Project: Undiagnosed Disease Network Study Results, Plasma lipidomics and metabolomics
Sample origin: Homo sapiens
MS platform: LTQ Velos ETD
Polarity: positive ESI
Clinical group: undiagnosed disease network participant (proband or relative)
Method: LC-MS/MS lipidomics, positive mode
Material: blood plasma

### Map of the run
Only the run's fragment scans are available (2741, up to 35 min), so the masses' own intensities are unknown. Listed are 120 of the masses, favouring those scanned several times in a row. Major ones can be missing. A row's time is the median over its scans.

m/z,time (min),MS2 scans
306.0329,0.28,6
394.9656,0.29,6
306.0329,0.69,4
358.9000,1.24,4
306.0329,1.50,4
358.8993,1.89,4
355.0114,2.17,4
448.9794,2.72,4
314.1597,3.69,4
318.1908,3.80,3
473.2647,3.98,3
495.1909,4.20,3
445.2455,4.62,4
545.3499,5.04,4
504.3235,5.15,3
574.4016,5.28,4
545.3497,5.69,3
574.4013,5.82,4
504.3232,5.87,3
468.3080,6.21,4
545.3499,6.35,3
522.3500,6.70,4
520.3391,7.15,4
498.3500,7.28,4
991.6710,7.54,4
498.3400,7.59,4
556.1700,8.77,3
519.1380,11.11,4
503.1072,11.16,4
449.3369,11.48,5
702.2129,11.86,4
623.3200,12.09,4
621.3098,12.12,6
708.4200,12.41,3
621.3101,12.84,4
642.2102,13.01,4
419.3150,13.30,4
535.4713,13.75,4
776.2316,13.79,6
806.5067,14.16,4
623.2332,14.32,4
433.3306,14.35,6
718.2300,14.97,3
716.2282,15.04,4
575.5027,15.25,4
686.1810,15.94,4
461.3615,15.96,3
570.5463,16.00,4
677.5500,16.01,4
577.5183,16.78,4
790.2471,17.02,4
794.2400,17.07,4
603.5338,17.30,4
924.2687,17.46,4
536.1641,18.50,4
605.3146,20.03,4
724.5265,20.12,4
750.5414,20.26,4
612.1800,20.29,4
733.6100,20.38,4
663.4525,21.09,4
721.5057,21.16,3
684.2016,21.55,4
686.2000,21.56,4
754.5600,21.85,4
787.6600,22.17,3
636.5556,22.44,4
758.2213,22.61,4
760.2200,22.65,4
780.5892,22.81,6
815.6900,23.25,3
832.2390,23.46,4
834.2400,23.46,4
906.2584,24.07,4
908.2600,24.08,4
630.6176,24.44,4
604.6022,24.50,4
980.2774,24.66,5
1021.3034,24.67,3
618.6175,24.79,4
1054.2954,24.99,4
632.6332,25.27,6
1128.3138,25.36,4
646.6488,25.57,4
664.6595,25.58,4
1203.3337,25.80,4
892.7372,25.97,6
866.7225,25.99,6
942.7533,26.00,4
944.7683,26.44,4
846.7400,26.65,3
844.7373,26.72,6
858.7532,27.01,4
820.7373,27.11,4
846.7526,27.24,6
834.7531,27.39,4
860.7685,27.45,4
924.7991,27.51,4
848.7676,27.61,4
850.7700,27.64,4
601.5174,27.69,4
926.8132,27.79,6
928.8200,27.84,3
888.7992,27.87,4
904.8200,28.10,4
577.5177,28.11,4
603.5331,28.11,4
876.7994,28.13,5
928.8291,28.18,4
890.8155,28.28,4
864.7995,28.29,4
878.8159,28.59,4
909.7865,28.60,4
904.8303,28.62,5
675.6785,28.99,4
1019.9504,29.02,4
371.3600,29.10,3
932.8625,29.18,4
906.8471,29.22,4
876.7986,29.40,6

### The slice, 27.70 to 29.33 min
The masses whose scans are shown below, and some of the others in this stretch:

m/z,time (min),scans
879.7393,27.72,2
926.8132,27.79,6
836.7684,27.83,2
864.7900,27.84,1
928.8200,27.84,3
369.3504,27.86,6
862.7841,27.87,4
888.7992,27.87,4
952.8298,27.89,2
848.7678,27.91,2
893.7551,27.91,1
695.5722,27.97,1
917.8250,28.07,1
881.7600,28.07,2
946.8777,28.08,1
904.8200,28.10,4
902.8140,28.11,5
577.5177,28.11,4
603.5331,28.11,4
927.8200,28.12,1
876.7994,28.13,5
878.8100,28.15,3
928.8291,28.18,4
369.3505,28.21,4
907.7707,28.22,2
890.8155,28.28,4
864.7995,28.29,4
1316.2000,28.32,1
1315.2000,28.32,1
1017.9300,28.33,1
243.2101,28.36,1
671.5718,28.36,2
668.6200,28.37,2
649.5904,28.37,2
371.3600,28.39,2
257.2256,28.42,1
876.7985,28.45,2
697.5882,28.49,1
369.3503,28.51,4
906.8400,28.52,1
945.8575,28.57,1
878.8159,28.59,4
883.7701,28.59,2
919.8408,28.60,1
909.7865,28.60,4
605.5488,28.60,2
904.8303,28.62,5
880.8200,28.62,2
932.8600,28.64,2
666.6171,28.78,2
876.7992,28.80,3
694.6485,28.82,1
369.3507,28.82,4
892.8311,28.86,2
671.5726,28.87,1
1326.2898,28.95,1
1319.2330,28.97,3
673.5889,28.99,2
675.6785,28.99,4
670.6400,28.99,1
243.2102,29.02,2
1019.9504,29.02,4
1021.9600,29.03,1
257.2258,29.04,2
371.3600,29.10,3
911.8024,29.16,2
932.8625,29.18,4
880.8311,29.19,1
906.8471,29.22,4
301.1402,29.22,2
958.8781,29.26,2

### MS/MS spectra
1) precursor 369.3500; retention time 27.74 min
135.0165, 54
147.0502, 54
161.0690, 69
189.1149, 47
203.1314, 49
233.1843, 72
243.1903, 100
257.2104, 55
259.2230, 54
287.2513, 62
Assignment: Ion formula probably C27H45+. A better scan would help confirm this. Much of the strong signal is not assigned to this ion.

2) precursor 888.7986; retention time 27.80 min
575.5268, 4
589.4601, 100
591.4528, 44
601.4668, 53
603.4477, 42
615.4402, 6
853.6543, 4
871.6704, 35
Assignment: Composition C56H106NO6+; not identified further. A better scan would help confirm this. Much of the strong signal is not assigned to this ion.

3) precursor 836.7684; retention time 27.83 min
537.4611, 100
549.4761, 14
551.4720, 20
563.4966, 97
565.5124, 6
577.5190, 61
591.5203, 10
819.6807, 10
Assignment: Composition C52H102NO6+; not identified further. Much of the strong signal is not assigned to this ion.

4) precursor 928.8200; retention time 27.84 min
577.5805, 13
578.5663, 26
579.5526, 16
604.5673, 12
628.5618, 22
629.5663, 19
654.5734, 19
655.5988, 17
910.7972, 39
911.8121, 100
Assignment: Ion formula probably C59H108NO6+. What was isolated is the M+2 isotope of that ion.

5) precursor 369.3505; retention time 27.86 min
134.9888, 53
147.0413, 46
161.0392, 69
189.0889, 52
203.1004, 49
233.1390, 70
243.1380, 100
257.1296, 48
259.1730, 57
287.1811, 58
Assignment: Composition C27H45+; not identified further. A better scan would help confirm this. Much of the strong signal is not assigned to this ion.

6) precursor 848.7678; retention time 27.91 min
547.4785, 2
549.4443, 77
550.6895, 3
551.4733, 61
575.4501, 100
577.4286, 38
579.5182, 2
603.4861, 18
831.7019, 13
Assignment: Composition C53H102NO6+; not identified further. A better scan would help confirm this. Much of the strong signal is not assigned to this ion.

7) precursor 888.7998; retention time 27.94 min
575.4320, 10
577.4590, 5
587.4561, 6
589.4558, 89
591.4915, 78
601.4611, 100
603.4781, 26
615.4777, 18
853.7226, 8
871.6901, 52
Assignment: Ion formula probably C56H106NO6+. Much of the strong signal is not assigned to this ion.

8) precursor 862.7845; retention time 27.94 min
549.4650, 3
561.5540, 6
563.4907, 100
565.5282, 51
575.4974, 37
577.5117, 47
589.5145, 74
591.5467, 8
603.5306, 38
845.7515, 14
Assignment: Composition C54H104NO6+; not identified further.

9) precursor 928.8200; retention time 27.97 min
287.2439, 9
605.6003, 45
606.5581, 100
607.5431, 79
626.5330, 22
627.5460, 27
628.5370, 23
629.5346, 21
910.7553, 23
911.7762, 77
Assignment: Composition C59H108NO6+; not identified further. What was isolated is the M+2 isotope of that ion. (p = 0.90)

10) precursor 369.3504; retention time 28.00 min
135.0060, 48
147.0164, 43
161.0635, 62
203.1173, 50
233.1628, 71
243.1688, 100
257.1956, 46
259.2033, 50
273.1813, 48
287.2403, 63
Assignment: Composition C27H45+; not identified further. A better scan would help confirm this. Much of the strong signal is not assigned to this ion.

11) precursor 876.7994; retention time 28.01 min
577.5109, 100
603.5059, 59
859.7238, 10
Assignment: Composition C55H106NO6+; not identified further. A better scan would help confirm this.

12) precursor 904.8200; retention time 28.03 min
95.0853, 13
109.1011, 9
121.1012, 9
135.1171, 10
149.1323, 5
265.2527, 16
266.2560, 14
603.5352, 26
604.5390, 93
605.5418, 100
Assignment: Ion formula probably C57H108NO6+. What was isolated is the M+2 isotope of that ion.

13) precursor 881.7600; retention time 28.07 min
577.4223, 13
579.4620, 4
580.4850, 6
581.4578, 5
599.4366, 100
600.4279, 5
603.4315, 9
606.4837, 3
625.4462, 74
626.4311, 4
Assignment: Composition C55H102NaO6+; not identified further. A better scan would help confirm this. Much of the strong signal is not assigned to this ion.

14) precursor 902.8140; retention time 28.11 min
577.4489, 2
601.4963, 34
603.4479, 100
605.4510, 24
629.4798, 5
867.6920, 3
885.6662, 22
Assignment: Ion formula probably C57H108NO6+. A better scan would help confirm this. Much of the strong signal is not assigned to this ion.

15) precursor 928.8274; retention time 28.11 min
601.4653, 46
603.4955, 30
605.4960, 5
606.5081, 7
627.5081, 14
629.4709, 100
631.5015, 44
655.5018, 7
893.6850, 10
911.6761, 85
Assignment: Composition C59H110NO6+; not identified further. A better scan would help confirm this. Much of the strong signal is not assigned to this ion.

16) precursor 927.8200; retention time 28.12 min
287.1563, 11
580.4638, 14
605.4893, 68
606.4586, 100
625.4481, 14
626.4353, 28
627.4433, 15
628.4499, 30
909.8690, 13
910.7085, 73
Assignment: Ion formula probably C59H108NO6+. What was isolated is the M+1 isotope of that ion.

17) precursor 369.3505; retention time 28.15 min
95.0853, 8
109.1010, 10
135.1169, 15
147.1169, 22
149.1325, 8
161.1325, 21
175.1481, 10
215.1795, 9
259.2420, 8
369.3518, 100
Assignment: Composition C27H45+; not identified further. (p = 1.00).
Peak formulas, by exact mass: 95.0853 C7H11+ | 109.1010 C8H13+ | 135.1169 C10H15+ | 147.1169 C11H15+ | 149.1325 C11H17+ | 161.1325 C12H17+ | 175.1481 C13H19+ | 215.1795 C16H23+ | 259.2420 C19H31+ | 369.3518 precursor

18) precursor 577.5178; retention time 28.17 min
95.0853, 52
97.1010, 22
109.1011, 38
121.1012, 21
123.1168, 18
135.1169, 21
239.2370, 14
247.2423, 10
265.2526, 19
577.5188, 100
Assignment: Composition C37H69O4+; not identified further. (p = 1.00).
Peak formulas, by exact mass: 95.0853 C7H11+ | 97.1010 C7H13+ | 109.1011 C8H13+ | 121.1012 C9H13+ | 123.1168 C9H15+ | 135.1169 C10H15+ | 239.2370 C16H31O+ | 247.2423 C18H31+ | 265.2526 C18H33O+ | 577.5188 precursor

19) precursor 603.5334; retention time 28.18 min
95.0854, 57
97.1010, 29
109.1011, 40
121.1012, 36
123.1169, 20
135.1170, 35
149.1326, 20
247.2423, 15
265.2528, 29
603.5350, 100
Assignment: Composition C39H71O4+; not identified further. (p = 1.00). Likely class: Glycerolipids.
Peak formulas, by exact mass: 95.0854 C7H11+ | 97.1010 C7H13+ | 109.1011 C8H13+ | 121.1012 C9H13+ | 123.1169 C9H15+ | 135.1170 C10H15+ | 149.1326 C11H17+ | 247.2423 C18H31+ | 265.2528 C18H33O+ | 603.5350 precursor

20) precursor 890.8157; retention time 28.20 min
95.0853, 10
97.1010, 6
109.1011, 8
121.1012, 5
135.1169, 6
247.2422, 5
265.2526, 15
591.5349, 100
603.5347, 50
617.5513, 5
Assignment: [M+NH4]+ of TG 53:2, C56H104O6 (rule-based lipid annotation).
Peak formulas, by exact mass: 95.0853 C7H11+ | 97.1010 C7H13+ | 109.1011 C8H13+ | 121.1012 C9H13+ | 135.1169 C10H15+ | 247.2422 C18H31+ | 265.2526 C18H33O+ | 591.5349 C38H71O4+ | 603.5347 C39H71O4+ | 617.5513 C40H73O4+

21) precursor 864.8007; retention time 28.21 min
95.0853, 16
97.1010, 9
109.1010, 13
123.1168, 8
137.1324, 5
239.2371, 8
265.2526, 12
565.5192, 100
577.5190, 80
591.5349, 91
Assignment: Lipid: TG 51:1 (C54H102O6, [M+NH4]+).
Peak formulas, by exact mass: 95.0853 C7H11+ | 97.1010 C7H13+ | 109.1010 C8H13+ | 123.1168 C9H15+ | 137.1324 C10H17+ | 239.2371 C16H31O+ | 265.2526 C18H33O+ | 565.5192 C36H69O4+ | 577.5190 C37H69O4+ | 591.5349 C38H71O4+

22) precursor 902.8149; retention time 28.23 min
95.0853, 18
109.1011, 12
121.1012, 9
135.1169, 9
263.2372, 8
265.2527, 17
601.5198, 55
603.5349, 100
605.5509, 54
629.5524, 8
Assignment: [M+NH4]+ of TG 54:3, C57H104O6 (rule-based lipid annotation).
Peak formulas, by exact mass: 95.0853 C7H11+ | 109.1011 C8H13+ | 121.1012 C9H13+ | 135.1169 C10H15+ | 263.2372 C18H31O+ | 265.2527 C18H33O+ | 601.5198 C39H69O4+ | 603.5349 C39H71O4+ | 605.5509 C39H73O4+ | 629.5524 C41H73O4+

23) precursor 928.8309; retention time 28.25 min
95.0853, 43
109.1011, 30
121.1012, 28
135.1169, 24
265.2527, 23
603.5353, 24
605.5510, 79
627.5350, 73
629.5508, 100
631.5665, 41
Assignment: triacylglycerol; TG 56:4; C59H106O6; [M+NH4]+.
Peak formulas, by exact mass: 95.0853 C7H11+ | 109.1011 C8H13+ | 121.1012 C9H13+ | 135.1169 C10H15+ | 265.2527 C18H33O+ | 603.5353 C39H71O4+ | 605.5510 C39H73O4+ | 627.5350 C41H71O4+ | 629.5508 C41H73O4+ | 631.5665 C41H75O4+

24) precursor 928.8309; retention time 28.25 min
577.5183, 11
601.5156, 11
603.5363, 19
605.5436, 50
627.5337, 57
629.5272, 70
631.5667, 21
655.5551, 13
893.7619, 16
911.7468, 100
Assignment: [M+NH4]+ of TG 56:4, C59H106O6 (rule-based lipid annotation). Sum composition; the individual chains are not resolved.
Peak formulas, by exact mass: 577.5183 C37H69O4+ | 603.5363 C39H71O4+ | 627.5337 C41H71O4+ | 631.5667 C41H75O4+ | 655.5551 C42H73NO4+•

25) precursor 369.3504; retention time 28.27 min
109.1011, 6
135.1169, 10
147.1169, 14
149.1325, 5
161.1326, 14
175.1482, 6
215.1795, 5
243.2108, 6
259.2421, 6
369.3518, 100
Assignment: Composition C27H45+; not identified further. (p = 1.00).
Peak formulas, by exact mass: 109.1011 C8H13+ | 135.1169 C10H15+ | 147.1169 C11H15+ | 149.1325 C11H17+ | 161.1326 C12H17+ | 175.1482 C13H19+ | 215.1795 C16H23+ | 243.2108 C18H27+ | 259.2421 C19H31+ | 369.3518 precursor

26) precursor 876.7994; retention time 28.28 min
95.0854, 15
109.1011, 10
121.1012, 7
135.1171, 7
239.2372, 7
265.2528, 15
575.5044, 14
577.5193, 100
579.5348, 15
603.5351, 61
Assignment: [M+NH4]+ of TG 52:2, C55H102O6 (rule-based lipid annotation).
Peak formulas, by exact mass: 95.0854 C7H11+ | 109.1011 C8H13+ | 121.1012 C9H13+ | 135.1171 C10H15+ | 239.2372 C16H31O+ | 265.2528 C18H33O+ | 575.5044 C37H67O4+ | 577.5193 C37H69O4+ | 579.5348 C37H71O4+ | 603.5351 C39H71O4+

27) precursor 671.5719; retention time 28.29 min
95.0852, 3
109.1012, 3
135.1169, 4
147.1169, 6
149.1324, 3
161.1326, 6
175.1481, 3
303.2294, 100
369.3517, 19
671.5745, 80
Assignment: C45H76O2, [M+Na]+: CE 18:2 or an isomer (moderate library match).
Peak formulas, by exact mass: 161.1326 C12H17+ | 303.2294 C18H32NaO2+ | 369.3517 C27H45+ | 671.5745 precursor

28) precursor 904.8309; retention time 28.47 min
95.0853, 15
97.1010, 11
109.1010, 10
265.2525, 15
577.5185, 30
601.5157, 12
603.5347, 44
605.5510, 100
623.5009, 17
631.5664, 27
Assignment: Lipid: TG 54:2 (C57H106O6, [M+NH4]+).
Peak formulas, by exact mass: 95.0853 C7H11+ | 97.1010 C7H13+ | 109.1010 C8H13+ | 265.2525 C18H33O+ | 577.5185 C37H69O4+ | 603.5347 C39H71O4+ | 605.5510 C39H73O4+ | 631.5664 C41H75O4+

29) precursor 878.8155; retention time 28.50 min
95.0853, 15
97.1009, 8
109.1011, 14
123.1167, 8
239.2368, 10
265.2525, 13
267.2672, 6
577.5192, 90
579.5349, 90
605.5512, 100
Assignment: [M+NH4]+ of TG 52:1, C55H104O6 (rule-based lipid annotation). Only the total of carbons and double bonds is known.
Peak formulas, by exact mass: 95.0853 C7H11+ | 97.1009 C7H13+ | 109.1011 C8H13+ | 123.1167 C9H15+ | 239.2368 C16H31O+ | 265.2525 C18H33O+ | 267.2672 C18H35O+ | 577.5192 C37H69O4+ | 579.5349 C37H71O4+ | 605.5512 C39H73O4+

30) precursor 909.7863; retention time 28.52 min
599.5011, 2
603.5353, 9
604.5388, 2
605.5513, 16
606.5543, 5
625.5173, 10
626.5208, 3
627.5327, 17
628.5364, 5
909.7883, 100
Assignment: Appears at about the same time as scan 28, and together they fit one molecule, C57H106O6, as [M+NH4]+ there and [M+Na]+ here. The ion is then C57H106NaO6+.
Peak formulas, by exact mass: 603.5353 C39H71O4+ | 605.5513 C39H73O4+ | 625.5173 C39H70NaO4+ | 909.7883 precursor

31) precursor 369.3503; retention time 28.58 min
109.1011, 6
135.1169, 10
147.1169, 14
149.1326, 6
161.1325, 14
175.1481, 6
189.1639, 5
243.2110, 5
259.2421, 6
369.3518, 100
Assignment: Composition C27H45+; not identified further. (p = 1.00). Likely class: Steroids and steroid derivatives.
Peak formulas, by exact mass: 109.1011 C8H13+ | 135.1169 C10H15+ | 147.1169 C11H15+ | 149.1326 C11H17+ | 161.1325 C12H17+ | 175.1481 C13H19+ | 189.1639 C14H21+ | 243.2110 C18H27+ | 259.2421 C19H31+ | 369.3518 precursor

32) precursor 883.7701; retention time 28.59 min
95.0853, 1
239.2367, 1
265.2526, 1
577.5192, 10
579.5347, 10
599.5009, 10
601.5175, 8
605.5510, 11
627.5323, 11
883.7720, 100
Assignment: Comes out with scan 29, and the two masses fit one molecule, C55H104O6, as [M+NH4]+ there and [M+Na]+ here. So this ion is probably C55H104NaO6+.
Peak formulas, by exact mass: 95.0853 C7H11+ | 239.2367 C16H31O+ | 265.2526 C18H33O+ | 599.5009 C37H68NaO4+ | 605.5510 C39H73O4+ | 627.5323 C39H72NaO4+ | 883.7720 precursor

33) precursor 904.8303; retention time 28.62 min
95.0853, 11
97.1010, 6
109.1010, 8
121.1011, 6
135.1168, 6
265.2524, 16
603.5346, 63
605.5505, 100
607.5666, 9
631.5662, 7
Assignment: Lipid: TG 54:2 (C57H106O6, [M+NH4]+).
Peak formulas, by exact mass: 95.0853 C7H11+ | 97.1010 C7H13+ | 109.1010 C8H13+ | 121.1011 C9H13+ | 135.1168 C10H15+ | 265.2524 C18H33O+ | 603.5346 C39H71O4+ | 605.5505 C39H73O4+ | 607.5666 C39H75O4+ | 631.5662 C41H75O4+

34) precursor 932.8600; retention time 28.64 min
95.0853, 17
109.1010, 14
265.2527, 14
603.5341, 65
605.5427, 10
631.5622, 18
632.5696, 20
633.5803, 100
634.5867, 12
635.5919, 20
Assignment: Lipid: TG 56:2 (C59H110O6, [M+NH4]+).
Peak formulas, by exact mass: 95.0853 C7H11+ | 109.1010 C8H13+ | 265.2527 C18H33O+ | 603.5341 C39H71O4+ | 633.5803 C41H77O4+

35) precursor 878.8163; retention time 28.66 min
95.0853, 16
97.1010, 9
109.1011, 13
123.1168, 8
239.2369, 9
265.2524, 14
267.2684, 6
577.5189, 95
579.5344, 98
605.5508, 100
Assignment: Level 3: TG 52:1 | C55H104O6 | [M+NH4]+.
Peak formulas, by exact mass: 95.0853 C7H11+ | 97.1010 C7H13+ | 109.1011 C8H13+ | 123.1168 C9H15+ | 239.2369 C16H31O+ | 265.2524 C18H33O+ | 267.2684 C18H35O+ | 577.5189 C37H69O4+ | 579.5344 C37H71O4+ | 605.5508 C39H73O4+

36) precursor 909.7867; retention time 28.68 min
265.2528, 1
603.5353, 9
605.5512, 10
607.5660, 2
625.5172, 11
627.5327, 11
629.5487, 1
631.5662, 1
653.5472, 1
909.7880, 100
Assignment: This mass peaks at the same time as that of scan 28, and together they fit one molecule, C57H106O6, as [M+NH4]+ there and [M+Na]+ here. That would make the ion C57H106NaO6+.
Peak formulas, by exact mass: 265.2528 C18H33O+ | 603.5353 C39H71O4+ | 605.5512 C39H73O4+ | 625.5172 C39H70NaO4+ | 653.5472 C41H74NaO4+ | 909.7880 precursor

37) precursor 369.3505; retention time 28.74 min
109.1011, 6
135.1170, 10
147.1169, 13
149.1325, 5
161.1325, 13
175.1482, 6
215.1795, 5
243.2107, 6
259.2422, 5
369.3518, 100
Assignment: Composition C27H45+; not identified further. (p = 1.00).
Peak formulas, by exact mass: 109.1011 C8H13+ | 135.1170 C10H15+ | 147.1169 C11H15+ | 149.1325 C11H17+ | 161.1325 C12H17+ | 175.1482 C13H19+ | 215.1795 C16H23+ | 243.2107 C18H27+ | 259.2422 C19H31+ | 369.3518 precursor

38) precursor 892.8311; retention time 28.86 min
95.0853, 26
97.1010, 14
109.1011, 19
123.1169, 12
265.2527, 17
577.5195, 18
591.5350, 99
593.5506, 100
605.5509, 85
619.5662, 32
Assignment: Lipid: TG 53:1 (C56H106O6, [M+NH4]+). Only the total of carbons and double bonds is known.
Peak formulas, by exact mass: 95.0853 C7H11+ | 97.1010 C7H13+ | 109.1011 C8H13+ | 123.1169 C9H15+ | 265.2527 C18H33O+ | 577.5195 C37H69O4+ | 591.5350 C38H71O4+ | 593.5506 C38H73O4+ | 605.5509 C39H73O4+ | 619.5662 C40H75O4+

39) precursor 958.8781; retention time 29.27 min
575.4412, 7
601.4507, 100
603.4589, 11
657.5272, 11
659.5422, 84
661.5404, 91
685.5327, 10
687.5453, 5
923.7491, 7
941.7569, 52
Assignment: Ion formula probably C61H116NO6+. Much of the strong signal is not assigned to this ion.

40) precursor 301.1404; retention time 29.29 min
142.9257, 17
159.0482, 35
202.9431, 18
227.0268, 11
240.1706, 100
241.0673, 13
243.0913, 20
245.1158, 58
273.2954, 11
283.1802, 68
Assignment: Ion formula probably C16H22NaO4+. Much of the strong signal is not assigned to this ion.

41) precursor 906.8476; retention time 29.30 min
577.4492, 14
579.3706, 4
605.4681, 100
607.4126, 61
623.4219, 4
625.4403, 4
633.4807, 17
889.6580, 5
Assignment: Ion formula probably C57H112NO6+. Much of the strong signal is not assigned to this ion.

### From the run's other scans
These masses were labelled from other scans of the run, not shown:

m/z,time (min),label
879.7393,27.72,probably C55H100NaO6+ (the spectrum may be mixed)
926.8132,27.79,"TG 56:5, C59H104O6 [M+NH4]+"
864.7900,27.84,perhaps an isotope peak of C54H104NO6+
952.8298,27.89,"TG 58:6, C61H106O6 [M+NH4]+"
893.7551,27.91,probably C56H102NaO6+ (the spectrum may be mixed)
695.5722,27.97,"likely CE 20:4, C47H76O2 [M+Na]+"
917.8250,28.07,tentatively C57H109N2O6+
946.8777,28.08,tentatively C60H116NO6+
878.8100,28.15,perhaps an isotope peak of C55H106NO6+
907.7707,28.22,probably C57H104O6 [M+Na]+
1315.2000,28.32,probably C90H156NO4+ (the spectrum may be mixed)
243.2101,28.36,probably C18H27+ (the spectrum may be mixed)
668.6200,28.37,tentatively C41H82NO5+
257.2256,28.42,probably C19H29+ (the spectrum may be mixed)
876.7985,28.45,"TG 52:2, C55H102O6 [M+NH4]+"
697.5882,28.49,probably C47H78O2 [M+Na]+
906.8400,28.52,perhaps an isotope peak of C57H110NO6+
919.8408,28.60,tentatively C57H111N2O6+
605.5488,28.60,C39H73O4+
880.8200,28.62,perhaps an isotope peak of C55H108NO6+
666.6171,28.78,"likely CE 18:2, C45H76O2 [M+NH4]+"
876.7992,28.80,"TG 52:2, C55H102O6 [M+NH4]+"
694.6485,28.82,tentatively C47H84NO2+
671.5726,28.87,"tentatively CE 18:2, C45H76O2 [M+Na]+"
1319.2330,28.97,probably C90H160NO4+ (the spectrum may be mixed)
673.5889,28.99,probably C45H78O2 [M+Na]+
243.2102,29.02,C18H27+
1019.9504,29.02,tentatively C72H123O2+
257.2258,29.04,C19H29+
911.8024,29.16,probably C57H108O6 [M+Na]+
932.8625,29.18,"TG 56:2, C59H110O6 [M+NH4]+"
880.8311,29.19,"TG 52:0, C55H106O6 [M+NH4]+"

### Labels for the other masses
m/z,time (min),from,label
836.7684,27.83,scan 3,probably C52H102NO6+ (the spectrum may be mixed)
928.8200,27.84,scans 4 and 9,perhaps an isotope peak of C59H108NO6+
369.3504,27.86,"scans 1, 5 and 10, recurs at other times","tentatively C27H45+ (the spectrum may be mixed) (perhaps background, or a peak's tail)"
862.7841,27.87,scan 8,probably C54H104NO6+
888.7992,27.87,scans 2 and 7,probably C56H106NO6+ (the spectrum may be mixed)
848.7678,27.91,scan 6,probably C53H102NO6+ (the spectrum may be mixed)
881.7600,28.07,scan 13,probably C55H102NaO6+ (the spectrum may be mixed)
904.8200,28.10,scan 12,perhaps an isotope peak of C57H108NO6+
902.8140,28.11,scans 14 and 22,"TG 54:3, C57H104O6 [M+NH4]+"
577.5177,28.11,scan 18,C37H69O4+
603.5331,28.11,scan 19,C39H71O4+
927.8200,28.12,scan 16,perhaps an isotope peak of C59H108NO6+
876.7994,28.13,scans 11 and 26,"TG 52:2, C55H102O6 [M+NH4]+"
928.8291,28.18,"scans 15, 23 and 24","TG 56:4, C59H106O6 [M+NH4]+"
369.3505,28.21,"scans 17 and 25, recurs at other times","C27H45+ (perhaps background, or a peak's tail)"
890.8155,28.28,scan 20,"TG 53:2, C56H104O6 [M+NH4]+"
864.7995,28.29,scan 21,"TG 51:1, C54H102O6 [M+NH4]+"
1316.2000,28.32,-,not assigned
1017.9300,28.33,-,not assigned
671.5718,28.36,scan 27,"tentatively CE 18:2 or an isomer, C45H76O2 [M+Na]+"
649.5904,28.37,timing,probably [M+H]+ of the molecule that gives 671.5718 (tentatively CE 18:2 or an isomer)
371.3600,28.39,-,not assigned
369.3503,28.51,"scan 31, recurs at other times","C27H45+ (perhaps background, or a peak's tail)"
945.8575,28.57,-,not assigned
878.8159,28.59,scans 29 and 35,"TG 52:1, C55H104O6 [M+NH4]+"
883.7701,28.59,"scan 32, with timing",probably [M+Na]+ of the molecule that gives 878.8159 (TG 52:1)
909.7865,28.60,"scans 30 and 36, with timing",probably [M+Na]+ of the molecule that gives 904.8303 (TG 54:2)
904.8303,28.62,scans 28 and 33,"TG 54:2, C57H106O6 [M+NH4]+"
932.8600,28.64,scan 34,"TG 56:2, C59H110O6 [M+NH4]+"
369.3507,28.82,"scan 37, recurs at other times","C27H45+ (perhaps background, or a peak's tail)"
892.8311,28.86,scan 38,"TG 53:1, C56H106O6 [M+NH4]+"
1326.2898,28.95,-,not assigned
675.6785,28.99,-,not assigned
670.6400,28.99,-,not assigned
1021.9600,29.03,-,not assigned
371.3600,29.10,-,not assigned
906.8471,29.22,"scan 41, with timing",probably [M+NH4]+ of the molecule that gives 911.8024 (C57H108O6)
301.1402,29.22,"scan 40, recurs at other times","tentatively C16H22NaO4+ (the spectrum may be mixed) (perhaps background, or a peak's tail)"
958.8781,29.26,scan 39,tentatively C61H116NO6+ (the spectrum may be mixed)

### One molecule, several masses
- At 28.36 min, 2 masses probably come from one molecule, tentatively CE 18:2 or an isomer (C45H76O2): 671.5718 [M+Na]+ and 649.5904 [M+H]+.
- At 28.59 min, 2 masses probably come from one molecule, TG 52:1 (C55H104O6): 878.8159 [M+NH4]+ and 883.7701 [M+Na]+.
- At 28.62 min, 2 masses probably come from one molecule, TG 54:2 (C57H106O6): 904.8303 [M+NH4]+ and 909.7865 [M+Na]+.
- At 29.16 min, 2 masses probably come from one molecule, C57H108O6: 911.8024 [M+Na]+ and 906.8471 [M+NH4]+.